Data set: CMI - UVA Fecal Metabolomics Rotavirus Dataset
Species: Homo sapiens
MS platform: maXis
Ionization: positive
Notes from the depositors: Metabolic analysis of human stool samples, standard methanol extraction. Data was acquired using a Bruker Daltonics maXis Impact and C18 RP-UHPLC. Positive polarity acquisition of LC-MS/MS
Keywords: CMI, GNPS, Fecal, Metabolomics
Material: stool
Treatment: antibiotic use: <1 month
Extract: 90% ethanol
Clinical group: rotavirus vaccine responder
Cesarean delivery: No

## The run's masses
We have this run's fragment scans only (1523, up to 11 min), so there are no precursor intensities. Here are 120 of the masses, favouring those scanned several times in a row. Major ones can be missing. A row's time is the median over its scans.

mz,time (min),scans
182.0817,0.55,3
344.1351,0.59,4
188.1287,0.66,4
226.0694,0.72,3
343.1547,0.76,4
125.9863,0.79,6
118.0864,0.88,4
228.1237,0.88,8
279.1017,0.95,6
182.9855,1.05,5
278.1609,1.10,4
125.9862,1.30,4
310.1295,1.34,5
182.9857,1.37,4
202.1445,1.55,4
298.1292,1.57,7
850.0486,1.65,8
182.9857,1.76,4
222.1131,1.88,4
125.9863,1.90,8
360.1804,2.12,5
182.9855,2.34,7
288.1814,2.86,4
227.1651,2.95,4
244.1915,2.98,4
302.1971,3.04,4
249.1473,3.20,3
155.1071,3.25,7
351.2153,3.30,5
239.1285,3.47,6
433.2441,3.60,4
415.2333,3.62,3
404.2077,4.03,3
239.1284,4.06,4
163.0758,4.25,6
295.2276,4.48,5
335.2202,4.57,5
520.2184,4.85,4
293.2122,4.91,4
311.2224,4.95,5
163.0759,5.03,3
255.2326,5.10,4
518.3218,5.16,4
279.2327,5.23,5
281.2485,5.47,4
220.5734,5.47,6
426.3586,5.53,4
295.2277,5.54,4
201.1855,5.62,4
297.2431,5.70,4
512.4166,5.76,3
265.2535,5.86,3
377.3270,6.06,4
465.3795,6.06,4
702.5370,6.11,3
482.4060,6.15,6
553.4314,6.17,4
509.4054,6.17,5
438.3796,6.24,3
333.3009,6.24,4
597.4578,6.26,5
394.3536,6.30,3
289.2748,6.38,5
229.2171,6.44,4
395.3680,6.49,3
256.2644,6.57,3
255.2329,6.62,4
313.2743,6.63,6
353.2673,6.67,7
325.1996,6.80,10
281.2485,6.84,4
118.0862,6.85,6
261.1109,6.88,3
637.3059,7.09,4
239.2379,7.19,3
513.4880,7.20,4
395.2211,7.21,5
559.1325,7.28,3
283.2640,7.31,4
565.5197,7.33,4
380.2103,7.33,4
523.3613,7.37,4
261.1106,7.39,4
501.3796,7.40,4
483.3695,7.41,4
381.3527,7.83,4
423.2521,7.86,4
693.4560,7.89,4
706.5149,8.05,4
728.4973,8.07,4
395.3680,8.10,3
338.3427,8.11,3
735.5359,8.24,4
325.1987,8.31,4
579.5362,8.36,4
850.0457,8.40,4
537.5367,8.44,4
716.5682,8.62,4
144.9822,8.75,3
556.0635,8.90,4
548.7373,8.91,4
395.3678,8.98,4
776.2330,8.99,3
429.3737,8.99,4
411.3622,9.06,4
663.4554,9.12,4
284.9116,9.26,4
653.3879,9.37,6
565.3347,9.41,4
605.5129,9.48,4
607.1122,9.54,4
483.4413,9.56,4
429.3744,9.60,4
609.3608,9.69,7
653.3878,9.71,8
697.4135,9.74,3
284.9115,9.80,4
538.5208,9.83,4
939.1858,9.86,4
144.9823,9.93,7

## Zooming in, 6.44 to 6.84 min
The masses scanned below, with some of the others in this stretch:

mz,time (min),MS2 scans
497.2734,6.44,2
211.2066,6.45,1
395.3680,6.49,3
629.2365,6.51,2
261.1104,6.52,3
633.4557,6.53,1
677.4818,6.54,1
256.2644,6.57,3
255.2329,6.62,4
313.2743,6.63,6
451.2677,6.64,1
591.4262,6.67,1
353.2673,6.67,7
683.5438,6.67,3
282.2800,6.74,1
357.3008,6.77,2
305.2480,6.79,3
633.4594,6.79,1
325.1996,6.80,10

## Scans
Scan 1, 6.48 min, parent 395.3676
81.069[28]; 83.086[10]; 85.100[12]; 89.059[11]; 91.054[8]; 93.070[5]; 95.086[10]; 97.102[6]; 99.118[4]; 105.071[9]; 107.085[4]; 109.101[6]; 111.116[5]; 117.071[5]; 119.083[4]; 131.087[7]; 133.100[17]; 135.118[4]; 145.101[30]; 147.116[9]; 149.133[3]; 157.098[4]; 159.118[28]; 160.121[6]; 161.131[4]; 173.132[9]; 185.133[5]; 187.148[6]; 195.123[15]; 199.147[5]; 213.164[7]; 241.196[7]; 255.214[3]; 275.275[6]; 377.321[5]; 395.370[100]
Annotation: Candidate ion formulas, none certain: C29H47+ 0.67. If C29H47+: peaks explained: 241.196 C18H25+, 213.164 C16H21+, 199.147 C15H19+, 187.148 C14H19+, 185.133 C14H17+, 173.132 C13H17+, 159.118 C12H15+, 149.133 C11H17+, 145.101 C11H13+, 111.116 C8H15+, 109.101 C8H13+, 107.085 C8H11+, 99.118 C7H15+, 97.102 C7H13+, 95.086 C7H11+, 93.070 C7H9+, 91.054 C7H7+, 85.100 C6H13+, 83.086 C6H11+, 81.069 C6H9+. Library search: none.

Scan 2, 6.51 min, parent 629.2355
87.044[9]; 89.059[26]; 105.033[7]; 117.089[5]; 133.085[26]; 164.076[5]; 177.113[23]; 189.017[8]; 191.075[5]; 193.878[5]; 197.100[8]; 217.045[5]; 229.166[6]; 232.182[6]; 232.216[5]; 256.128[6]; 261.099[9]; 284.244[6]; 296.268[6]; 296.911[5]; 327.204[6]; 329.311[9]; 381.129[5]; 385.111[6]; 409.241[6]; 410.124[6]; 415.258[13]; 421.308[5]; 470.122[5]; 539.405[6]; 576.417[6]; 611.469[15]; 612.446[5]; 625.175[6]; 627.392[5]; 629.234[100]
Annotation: By mass alone: 89.059 C4H9O2+, 87.044 C4H7O2+. Commonly read as 89.059 (polyethylene glycol unit), though other structures fit. No confident formula. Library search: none.

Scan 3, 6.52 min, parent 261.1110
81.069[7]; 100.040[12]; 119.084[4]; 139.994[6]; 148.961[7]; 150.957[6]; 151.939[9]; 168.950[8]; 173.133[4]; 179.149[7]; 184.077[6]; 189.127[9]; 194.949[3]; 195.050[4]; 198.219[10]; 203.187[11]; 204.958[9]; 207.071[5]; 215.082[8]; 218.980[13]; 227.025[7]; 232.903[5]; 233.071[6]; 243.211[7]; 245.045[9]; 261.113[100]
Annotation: By mass alone: 173.133 C13H17+, 100.040 C4H6NO2+. No confident formula. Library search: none.

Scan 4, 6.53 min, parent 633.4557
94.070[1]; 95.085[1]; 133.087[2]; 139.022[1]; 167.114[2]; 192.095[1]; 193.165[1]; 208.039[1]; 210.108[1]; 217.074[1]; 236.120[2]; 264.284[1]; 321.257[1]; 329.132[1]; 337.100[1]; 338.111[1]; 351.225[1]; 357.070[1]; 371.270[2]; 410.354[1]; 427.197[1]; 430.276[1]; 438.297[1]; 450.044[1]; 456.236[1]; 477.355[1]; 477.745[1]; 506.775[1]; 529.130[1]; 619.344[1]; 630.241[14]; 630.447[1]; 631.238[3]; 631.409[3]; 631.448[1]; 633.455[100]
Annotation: Ion formula probably C32H66NaO10+. This ion alone may not settle the call.

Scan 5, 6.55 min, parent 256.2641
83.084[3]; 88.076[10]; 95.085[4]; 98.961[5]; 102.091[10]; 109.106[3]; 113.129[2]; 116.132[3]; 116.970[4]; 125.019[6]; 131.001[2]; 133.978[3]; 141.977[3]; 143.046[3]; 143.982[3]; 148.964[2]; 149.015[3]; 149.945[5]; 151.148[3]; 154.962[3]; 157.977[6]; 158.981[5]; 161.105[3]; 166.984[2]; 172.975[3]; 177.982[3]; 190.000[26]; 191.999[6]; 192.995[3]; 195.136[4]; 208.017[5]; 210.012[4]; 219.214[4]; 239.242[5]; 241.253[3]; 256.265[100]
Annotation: Ion formula probably C16H34NO+.

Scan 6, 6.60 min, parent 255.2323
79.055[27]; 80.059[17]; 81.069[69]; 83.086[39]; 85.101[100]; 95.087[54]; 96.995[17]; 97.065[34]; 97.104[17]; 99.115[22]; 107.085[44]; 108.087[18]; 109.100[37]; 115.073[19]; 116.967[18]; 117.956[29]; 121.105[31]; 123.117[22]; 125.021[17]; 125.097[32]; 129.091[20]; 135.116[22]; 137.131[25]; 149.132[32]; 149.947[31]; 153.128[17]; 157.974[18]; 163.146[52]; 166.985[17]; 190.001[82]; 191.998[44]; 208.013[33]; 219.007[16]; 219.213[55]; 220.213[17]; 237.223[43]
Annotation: Composition C16H31O2+; not identified further. Some main peaks are unassigned, so the spectrum may be mixed.

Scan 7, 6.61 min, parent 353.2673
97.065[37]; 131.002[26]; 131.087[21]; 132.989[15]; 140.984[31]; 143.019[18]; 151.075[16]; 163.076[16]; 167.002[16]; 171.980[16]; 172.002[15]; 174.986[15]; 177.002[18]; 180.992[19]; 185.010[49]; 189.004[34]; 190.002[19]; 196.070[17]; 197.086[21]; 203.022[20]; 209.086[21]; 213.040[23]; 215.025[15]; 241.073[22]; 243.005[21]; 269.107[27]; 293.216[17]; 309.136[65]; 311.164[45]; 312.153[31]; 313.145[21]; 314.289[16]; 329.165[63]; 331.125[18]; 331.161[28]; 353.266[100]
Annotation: Composition C19H38NaO4+; not identified further. This ion alone may not settle the call. Some main peaks are unassigned, so the spectrum may be mixed.

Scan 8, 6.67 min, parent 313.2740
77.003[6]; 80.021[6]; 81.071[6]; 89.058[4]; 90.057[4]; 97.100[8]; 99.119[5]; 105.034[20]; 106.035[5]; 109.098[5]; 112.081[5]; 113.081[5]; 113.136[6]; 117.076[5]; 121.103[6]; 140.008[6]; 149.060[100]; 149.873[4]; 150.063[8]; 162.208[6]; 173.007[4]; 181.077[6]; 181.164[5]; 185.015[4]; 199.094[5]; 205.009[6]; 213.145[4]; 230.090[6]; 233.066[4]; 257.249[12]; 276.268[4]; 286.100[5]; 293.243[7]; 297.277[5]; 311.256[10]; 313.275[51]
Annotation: Ion formula probably C19H37O3+.

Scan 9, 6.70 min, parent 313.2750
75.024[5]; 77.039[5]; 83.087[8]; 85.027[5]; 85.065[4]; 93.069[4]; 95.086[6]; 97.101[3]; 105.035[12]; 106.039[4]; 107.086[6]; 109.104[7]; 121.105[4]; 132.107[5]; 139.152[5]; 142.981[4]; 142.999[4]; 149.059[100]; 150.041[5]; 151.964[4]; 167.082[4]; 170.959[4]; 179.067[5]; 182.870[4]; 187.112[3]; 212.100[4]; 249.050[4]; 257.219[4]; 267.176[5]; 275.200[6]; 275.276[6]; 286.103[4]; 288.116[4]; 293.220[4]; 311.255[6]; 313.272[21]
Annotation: Ion formula probably C19H37O3+. A better scan would help confirm this.

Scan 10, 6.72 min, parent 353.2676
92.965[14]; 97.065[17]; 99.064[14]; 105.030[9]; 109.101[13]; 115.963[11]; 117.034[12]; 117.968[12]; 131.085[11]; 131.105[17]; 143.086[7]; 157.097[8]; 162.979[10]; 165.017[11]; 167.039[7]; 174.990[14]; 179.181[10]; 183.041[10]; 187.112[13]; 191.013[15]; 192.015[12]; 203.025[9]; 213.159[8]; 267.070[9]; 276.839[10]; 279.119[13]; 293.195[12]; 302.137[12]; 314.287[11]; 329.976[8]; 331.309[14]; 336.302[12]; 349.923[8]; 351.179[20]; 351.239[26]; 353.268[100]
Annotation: Ion formula probably C19H38NaO4+. This ion alone may not settle the call.

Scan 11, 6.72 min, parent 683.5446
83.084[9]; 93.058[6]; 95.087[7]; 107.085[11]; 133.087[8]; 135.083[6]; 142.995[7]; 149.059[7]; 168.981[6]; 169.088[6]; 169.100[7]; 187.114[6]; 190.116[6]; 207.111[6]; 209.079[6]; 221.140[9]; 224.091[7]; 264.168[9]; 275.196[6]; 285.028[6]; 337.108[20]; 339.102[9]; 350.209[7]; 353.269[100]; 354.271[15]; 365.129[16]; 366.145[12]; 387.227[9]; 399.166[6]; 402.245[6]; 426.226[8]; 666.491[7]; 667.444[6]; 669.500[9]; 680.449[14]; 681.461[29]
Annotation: Composition C38H76NaO8+; not identified further. A better scan would help confirm this. Estimated probability 0.97.
Peak formulas, by exact mass:
- 353.269 = C21H37O4+
- 142.995 = C3H4NaO5+
- 107.085 = C8H11+

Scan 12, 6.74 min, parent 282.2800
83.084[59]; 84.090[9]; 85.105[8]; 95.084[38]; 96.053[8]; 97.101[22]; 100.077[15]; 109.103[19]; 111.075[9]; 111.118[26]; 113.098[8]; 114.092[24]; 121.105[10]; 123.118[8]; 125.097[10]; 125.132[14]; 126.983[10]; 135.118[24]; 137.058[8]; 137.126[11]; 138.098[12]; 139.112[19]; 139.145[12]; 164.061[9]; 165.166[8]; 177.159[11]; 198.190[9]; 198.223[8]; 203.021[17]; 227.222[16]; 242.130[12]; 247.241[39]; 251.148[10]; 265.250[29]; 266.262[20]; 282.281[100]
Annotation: Composition C18H36NO+; not identified further.

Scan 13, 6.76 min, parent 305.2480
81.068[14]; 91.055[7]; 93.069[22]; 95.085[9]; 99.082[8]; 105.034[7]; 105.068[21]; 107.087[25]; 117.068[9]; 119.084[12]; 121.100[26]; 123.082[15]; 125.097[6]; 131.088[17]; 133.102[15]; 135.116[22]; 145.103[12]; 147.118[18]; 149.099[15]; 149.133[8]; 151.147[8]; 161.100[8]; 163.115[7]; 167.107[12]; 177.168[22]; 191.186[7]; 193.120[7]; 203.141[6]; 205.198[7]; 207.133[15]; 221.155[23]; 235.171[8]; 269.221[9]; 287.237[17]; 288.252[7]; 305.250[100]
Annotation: Mass differences fit H2O to 287.237. By mass alone: 149.133 C11H17+, 135.116 C10H15+, 133.102 C10H13+, 125.097 C8H13O+, 93.069 C7H9+, 91.055 C7H7+. Commonly read as 91.055 (benzyl or tropylium), though other structures fit. No confident formula. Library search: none.

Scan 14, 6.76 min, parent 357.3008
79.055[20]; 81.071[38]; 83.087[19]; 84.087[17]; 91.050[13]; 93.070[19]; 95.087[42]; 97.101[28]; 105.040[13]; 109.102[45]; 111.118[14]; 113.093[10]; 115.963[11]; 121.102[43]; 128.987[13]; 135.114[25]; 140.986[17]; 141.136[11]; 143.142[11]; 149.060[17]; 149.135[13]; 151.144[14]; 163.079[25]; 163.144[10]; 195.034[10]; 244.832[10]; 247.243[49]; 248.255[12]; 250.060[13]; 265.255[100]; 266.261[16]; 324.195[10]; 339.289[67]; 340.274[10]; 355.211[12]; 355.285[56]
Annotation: Composition C21H41O4+; not identified further.

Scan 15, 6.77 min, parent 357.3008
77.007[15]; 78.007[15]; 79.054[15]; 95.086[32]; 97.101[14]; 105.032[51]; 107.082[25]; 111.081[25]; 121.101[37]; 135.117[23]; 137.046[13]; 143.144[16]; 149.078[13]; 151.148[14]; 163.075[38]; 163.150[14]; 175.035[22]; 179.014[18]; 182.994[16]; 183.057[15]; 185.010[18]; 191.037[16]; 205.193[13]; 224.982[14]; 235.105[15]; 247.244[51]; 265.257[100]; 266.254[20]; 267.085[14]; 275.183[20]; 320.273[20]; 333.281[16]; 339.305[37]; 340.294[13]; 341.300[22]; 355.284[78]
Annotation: Ion formula probably C21H41O4+. Some main peaks are unassigned, so the spectrum may be mixed.

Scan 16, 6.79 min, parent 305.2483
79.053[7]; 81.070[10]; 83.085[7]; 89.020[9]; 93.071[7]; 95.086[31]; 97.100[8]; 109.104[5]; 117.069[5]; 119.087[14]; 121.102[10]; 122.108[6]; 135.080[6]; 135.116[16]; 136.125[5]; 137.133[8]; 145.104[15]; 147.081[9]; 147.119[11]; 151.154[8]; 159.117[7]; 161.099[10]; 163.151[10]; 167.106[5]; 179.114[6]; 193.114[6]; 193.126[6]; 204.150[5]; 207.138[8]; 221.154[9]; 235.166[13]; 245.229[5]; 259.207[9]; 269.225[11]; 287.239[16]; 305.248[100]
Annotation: Composition C20H33O2+; not identified further.

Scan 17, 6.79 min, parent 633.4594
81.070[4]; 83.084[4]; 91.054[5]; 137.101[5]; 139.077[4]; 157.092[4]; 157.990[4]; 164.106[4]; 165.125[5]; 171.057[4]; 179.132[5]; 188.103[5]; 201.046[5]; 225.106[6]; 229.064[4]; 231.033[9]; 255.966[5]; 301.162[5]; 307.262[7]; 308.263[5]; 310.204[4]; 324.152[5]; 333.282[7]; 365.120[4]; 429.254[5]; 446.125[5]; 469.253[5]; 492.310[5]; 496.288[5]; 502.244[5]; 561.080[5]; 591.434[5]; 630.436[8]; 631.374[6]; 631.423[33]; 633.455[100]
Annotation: By mass alone: 91.054 C7H7+, 81.070 C6H9+. No confident formula. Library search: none.

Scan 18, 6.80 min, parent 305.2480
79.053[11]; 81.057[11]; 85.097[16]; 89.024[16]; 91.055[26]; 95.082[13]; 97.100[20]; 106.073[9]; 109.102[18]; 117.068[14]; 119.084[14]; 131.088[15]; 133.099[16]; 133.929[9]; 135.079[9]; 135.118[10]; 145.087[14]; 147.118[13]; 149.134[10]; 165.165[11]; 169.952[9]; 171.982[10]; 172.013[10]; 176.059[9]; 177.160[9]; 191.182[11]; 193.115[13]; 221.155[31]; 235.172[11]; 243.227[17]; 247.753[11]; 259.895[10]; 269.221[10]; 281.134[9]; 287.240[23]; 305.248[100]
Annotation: Composition C20H33O2+; not identified further.

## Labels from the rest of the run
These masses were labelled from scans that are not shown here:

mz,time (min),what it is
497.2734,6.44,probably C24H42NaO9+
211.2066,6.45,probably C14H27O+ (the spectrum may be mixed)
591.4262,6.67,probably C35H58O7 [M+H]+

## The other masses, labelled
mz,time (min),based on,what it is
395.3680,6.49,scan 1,unknown
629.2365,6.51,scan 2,unknown
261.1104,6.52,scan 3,unknown
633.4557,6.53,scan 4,tentatively C32H66NaO10+
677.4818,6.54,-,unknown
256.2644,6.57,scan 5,tentatively C16H34NO+
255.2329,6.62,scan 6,probably C16H31O2+ (the spectrum may be mixed)
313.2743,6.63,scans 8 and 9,tentatively C19H37O3+
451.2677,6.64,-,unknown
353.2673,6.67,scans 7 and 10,probably C19H38NaO4+ (the spectrum may be mixed)
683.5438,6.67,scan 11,probably C38H76NaO8+
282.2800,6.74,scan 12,probably C18H36NO+
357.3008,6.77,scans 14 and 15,probably C21H41O4+
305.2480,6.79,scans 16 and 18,probably C20H33O2+
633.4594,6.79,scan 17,unknown
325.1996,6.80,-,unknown